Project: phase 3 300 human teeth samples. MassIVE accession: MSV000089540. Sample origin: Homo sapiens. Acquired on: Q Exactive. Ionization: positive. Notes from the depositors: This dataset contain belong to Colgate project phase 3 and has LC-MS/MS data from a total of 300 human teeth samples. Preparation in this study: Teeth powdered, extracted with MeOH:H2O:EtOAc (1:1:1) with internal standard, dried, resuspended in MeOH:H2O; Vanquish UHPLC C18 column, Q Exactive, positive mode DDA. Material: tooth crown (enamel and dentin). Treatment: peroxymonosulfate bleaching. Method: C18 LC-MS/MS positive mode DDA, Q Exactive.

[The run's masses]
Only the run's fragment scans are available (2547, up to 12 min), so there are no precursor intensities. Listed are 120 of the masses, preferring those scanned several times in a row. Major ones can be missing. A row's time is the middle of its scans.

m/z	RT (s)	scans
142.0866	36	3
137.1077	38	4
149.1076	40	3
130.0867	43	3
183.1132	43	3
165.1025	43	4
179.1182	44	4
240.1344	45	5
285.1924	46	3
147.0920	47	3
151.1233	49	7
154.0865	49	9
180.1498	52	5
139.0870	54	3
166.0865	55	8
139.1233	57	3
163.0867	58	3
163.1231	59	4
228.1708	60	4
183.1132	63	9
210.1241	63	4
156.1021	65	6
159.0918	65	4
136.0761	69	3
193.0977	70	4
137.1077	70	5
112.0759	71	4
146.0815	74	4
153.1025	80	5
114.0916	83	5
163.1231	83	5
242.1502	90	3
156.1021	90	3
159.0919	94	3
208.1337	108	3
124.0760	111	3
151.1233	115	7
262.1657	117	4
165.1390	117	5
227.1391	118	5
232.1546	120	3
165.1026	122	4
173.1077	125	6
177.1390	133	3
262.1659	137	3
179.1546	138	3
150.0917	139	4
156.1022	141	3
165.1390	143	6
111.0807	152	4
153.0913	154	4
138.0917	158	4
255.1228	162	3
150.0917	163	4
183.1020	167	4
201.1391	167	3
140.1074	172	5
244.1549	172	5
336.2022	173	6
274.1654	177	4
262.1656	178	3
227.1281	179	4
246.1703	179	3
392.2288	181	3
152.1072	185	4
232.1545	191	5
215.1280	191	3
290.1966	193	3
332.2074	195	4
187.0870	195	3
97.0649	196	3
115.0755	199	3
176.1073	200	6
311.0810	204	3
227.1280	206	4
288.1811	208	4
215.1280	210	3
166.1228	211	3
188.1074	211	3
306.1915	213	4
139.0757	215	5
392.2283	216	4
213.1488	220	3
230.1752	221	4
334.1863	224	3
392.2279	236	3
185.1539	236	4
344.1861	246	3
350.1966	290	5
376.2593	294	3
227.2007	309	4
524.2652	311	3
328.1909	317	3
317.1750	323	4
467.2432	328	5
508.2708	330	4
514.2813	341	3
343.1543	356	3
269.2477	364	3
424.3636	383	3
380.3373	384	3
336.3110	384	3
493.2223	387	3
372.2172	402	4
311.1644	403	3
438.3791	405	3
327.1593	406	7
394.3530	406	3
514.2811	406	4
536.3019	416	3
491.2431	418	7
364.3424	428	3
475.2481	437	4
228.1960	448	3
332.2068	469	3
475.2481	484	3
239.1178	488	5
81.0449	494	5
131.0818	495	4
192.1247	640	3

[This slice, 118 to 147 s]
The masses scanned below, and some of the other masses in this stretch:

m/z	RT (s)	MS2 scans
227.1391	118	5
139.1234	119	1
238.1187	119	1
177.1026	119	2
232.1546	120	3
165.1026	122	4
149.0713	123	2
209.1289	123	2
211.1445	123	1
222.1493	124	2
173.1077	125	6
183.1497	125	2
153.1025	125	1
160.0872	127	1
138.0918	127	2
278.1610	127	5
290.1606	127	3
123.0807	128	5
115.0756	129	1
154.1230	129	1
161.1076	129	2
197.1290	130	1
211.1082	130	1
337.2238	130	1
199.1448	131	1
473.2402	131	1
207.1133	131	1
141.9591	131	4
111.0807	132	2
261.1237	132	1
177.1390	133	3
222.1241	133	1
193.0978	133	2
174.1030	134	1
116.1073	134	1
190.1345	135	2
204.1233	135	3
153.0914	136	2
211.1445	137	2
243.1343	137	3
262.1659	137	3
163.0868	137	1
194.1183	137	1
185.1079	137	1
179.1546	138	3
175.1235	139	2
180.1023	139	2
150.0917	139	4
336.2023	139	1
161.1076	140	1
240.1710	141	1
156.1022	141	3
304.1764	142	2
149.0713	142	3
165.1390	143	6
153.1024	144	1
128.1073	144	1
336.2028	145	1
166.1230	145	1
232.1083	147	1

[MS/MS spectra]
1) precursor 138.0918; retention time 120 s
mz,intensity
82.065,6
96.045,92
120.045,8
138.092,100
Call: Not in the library, but it fragments like 2-Propylphenol (CCCc1ccccc1O) offset by +0.9952 = +N -CH. So [M+H]+ of C8H11NO. The scaffold is a hypothesis.

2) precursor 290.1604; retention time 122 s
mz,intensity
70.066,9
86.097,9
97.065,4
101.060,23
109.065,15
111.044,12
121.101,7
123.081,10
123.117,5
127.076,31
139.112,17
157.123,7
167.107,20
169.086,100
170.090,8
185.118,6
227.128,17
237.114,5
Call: Ion C13H24NO6+, likely [M+NH4]+ of C13H20O6; structure open.
Possible structures for C13H20O6 [M+NH4]+ (probability): 6,8-dioxotridecanedioic acid, O=C(O)CCCCC(=O)CC(=O)CCCCC(=O)O 0.05 | CCC1CC(=O)OC(C)CC(=O)OC(C)CC(=O)O1 0.03 | CC(C)(CC(=O)CC(=O)CC(C)(C)C(=O)O)C(=O)O (in silico) 0.03 | something else 0.89

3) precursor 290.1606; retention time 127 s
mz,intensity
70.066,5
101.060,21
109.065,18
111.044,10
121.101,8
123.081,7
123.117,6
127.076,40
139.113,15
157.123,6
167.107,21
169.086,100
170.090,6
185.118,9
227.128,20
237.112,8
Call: Ion C13H24NO6+, likely [M+NH4]+ of C13H20O6; structure open.
Possible structures for C13H20O6 [M+NH4]+ (probability): 6,8-dioxotridecanedioic acid, O=C(O)CCCCC(=O)CC(=O)CCCCC(=O)O 0.05 | CCC1CC(=O)OC(C)CC(=O)OC(C)CC(=O)O1 0.03 | CC(C)(CC(=O)CC(=O)CC(C)(C)C(=O)O)C(=O)O (in silico) 0.03 | something else 0.89

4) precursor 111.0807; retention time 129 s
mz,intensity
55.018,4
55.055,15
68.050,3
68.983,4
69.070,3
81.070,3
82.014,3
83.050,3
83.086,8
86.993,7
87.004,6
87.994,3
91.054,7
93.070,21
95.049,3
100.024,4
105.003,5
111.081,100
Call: Ion formula C7H11O+; adduct and structure open.

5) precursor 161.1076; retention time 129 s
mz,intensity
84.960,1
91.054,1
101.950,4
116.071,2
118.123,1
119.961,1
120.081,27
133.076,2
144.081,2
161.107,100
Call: Ion formula C10H13N2+; adduct and structure open.

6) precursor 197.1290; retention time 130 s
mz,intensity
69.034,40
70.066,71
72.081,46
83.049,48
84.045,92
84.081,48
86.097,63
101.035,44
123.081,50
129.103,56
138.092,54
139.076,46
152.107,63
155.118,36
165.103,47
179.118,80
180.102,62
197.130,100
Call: Ion formula probably C10H17N2O2+.

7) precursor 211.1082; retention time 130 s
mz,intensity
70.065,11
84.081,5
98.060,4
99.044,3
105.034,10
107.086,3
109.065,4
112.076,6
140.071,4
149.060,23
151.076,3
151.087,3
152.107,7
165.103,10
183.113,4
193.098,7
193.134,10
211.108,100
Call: Losses from the precursor: H2O to 193.098, CO to 183.113, CH2O2 to 165.103, C2H4O2 to 151.087. Ion formula probably C10H15N2O3+.

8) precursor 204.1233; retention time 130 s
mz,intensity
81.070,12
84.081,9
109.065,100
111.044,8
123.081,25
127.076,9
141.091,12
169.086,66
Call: Ion formula C9H18NO4+; adduct and structure open. Likely class: Lactones.

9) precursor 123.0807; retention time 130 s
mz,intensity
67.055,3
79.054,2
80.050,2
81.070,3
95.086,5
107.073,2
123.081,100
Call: Ion formula C8H11O+; adduct and structure open.

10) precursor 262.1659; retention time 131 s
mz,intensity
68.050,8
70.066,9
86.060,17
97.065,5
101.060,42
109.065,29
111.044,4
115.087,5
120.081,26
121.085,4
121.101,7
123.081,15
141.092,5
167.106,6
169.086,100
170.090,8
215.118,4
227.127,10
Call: Ion formula C12H24NO5+; adduct and structure open.

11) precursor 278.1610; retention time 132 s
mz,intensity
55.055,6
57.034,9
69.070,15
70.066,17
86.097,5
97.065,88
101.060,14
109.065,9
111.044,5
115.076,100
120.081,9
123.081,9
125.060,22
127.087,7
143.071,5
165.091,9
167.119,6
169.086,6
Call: Ion C12H24NO6+, likely [M+NH4]+ of C12H20O6; structure open.

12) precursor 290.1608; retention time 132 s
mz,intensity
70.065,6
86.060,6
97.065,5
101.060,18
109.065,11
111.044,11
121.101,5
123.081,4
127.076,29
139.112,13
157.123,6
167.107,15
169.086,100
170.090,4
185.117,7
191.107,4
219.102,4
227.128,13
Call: Ion C13H24NO6+, likely [M+NH4]+ of C13H20O6; structure open.
Possible structures for C13H20O6 [M+NH4]+ (probability): 6,8-dioxotridecanedioic acid, O=C(O)CCCCC(=O)CC(=O)CCCCC(=O)O 0.05 | CCC1CC(=O)OC(C)CC(=O)OC(C)CC(=O)O1 0.03 | CC(C)(CC(=O)CC(=O)CC(C)(C)C(=O)O)C(=O)O (in silico) 0.03 | something else 0.89

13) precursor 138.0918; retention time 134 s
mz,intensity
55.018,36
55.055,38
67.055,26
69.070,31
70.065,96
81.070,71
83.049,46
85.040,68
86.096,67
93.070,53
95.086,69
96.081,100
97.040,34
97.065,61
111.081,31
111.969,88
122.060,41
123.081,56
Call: Ion formula C8H12NO+; adduct and structure open.

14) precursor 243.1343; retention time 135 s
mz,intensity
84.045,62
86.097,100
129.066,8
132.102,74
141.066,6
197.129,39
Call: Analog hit: Pyroglutamylvaline | CC(C)C(NC(=O)C1CCC(=O)N1)C(=O)O | [M+H]+ | delta +14.0157 | +CH2. So [M+H]+ of C11H18N2O4. Reads as one more CH2 (methylated form or homolog). The scaffold is a hypothesis.

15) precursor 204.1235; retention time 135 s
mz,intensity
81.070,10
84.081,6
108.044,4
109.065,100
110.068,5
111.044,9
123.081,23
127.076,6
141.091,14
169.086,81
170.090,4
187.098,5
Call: Ion C9H18NO4+, likely [M+NH4]+ of C9H14O4; structure open. Likely class: Lactones.
Possible structures for C9H14O4 [M+NH4]+ (probability): 3-(2,2-dimethyl-5-oxooxolan-3-yl)propanoic acid, CC1(C)OC(=O)CC1CCC(=O)O 0.06 | 3-hydroxy-5,5-dimethyl-3-(2-oxopropyl)oxolan-2-one, CC(=O)CC1(O)CC(C)(C)OC1=O 0.04 | something else 0.90

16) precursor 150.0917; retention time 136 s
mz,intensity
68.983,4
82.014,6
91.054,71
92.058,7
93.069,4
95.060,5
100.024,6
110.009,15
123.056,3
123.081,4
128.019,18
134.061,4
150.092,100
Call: Ion formula C9H12NO+; adduct and structure open. Likely class: Benzene and substituted derivatives.

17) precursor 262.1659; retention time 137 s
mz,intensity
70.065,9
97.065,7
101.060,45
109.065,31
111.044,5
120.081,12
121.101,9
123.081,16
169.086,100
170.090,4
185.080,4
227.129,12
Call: Ion C12H24NO5+, likely [M+NH4]+ of C12H20O5; structure open.

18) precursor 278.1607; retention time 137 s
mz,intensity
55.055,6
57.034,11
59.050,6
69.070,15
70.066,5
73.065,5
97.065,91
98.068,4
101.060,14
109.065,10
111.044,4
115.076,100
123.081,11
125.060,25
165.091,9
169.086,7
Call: Ion C12H24NO6+, likely [M+NH4]+ of C12H20O6; structure open.

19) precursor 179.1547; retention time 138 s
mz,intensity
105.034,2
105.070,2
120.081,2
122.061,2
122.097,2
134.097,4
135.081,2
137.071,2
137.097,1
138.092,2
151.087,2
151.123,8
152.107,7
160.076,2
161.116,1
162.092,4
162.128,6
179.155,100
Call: Losses from the precursor: NH3 to 162.128, C2H4 to 151.123, C2H7N to 134.097, C3H9N to 120.081. Ion formula C11H19N2+; adduct and structure open.

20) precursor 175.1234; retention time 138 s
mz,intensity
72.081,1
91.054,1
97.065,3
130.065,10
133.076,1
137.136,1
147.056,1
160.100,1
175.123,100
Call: Losses from the precursor: C2H7N to 130.065. Ion C11H15N2+, likely [M+H]+ of C11H14N2; structure open.
Possible structures for C11H14N2 [M+H]+ (probability): Gramine, CN(C)Cc1c[nH]c2ccccc12 0.14 | something else 0.86

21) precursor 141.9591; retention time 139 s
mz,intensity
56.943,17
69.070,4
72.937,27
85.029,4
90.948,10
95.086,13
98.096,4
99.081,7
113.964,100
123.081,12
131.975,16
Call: Probably not a sample metabolite as such: iron adduct ion, FeC3H4NO2+.

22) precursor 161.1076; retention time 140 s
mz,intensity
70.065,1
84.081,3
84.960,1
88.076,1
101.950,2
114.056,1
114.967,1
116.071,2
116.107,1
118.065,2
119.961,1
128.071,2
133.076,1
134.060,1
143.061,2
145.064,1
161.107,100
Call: Losses from the precursor: C2H4 to 133.076. Ion C10H13N2+, likely [M+H]+ of C10H12N2; structure open.

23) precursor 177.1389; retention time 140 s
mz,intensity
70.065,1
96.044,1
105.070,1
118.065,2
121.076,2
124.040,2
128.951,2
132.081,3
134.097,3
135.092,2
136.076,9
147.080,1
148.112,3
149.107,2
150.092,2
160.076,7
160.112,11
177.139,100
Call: Losses from the precursor: NH3 to 160.112, C2H4 to 149.107, C3H6 to 135.092, C2H7N to 132.081. Ion C11H17N2+, likely [M+H]+ of C11H16N2; structure open.

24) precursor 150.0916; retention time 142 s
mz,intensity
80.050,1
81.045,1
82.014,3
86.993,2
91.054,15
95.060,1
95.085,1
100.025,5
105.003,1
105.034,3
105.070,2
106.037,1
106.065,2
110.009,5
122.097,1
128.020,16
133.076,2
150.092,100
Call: Losses from the precursor: C2H7N to 105.034. Ion C9H12NO+, likely [M+H]+ of C9H11NO; structure open.

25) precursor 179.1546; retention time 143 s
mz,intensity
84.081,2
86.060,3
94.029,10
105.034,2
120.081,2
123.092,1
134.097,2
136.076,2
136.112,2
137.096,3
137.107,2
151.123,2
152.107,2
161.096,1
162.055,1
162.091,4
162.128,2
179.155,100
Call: Losses from the precursor: NH3 to 162.128, C2H4 to 151.123, C2H7N to 134.097, C3H9N to 120.081. Ion formula probably C11H19N2+.

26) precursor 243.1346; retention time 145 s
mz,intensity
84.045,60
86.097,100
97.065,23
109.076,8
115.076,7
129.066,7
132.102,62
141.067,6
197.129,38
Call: Losses from the precursor: CH2O2 to 197.129. Ion C11H19N2O4+, likely [M+H]+ of C11H18N2O4; structure open. Likely class: Carboxylic acids and derivatives.
Possible structures for C11H18N2O4 [M+H]+ (probability): Pyroglutamylleucine, CC(C)CC(NC(=O)C1CCC(=O)N1)C(=O)O 0.13 | CC(C)CC1NC(=O)C(CCC(=O)O)NC1=O 0.03 | something else 0.84

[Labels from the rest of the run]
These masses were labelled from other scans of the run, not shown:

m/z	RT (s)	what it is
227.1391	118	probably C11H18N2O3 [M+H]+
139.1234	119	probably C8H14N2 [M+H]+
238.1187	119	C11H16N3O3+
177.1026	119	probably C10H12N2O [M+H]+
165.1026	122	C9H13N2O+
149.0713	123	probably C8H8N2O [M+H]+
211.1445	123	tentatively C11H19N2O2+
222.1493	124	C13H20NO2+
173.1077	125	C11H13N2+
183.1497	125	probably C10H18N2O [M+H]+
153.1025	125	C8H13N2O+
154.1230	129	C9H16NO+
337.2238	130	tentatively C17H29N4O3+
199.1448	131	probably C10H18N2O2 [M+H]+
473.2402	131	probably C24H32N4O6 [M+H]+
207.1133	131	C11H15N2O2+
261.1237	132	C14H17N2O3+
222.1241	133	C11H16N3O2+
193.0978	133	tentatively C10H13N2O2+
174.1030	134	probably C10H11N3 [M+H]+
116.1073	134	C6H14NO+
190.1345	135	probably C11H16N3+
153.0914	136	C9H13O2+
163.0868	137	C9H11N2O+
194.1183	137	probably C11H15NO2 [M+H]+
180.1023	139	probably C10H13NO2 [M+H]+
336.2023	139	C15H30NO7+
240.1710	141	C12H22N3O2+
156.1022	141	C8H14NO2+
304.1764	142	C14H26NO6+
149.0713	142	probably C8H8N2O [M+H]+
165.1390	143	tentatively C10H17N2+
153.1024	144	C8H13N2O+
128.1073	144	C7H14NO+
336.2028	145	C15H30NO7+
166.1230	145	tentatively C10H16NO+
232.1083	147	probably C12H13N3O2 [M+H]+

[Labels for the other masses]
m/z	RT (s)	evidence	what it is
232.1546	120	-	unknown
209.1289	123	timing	probably [M+H-H2O]+ of the molecule that gives 227.1391 (C11H18N2O3)
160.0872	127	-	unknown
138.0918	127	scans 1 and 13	probably C8H11NO [M+H]+
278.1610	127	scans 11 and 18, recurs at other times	probably C12H20O6 [M+NH4]+ (perhaps background, or a peak's tail)
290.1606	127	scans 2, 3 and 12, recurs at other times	probably C13H20O6 [M+NH4]+ (perhaps background, or a peak's tail)
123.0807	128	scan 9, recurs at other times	C8H11O+ (perhaps background, or a peak's tail)
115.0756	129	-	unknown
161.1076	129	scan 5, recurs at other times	C10H13N2+ (perhaps background, or a peak's tail)
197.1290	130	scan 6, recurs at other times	tentatively C10H17N2O2+ (perhaps background, or a peak's tail)
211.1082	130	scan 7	tentatively C10H15N2O3+
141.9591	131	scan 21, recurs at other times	probably an iron adduct ion (perhaps background, or a peak's tail)
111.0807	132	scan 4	C7H11O+
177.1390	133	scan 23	probably C11H16N2 [M+H]+
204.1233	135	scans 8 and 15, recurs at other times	probably C9H14O4 [M+NH4]+ (perhaps background, or a peak's tail)
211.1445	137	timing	probably [M+NH4]+ of the molecule that gives 194.1183 (C11H15NO2)
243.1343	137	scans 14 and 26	probably C11H18N2O4 [M+H]+
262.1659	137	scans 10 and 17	probably C12H20O5 [M+NH4]+
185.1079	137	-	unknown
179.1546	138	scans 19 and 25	probably C11H19N2+
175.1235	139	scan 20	probably C11H14N2 [M+H]+
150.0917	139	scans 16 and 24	probably C9H11NO [M+H]+
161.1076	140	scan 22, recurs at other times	probably C10H12N2 [M+H]+ (perhaps background, or a peak's tail)

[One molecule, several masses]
- At 118 s, 2 masses probably come from one molecule, C11H18N2O3: 227.1391 [M+H]+ and 209.1289 [M+H-H2O]+.
- At 137 s, 2 masses probably come from one molecule, C11H15NO2: 194.1183 [M+H]+ and 211.1445 [M+NH4]+.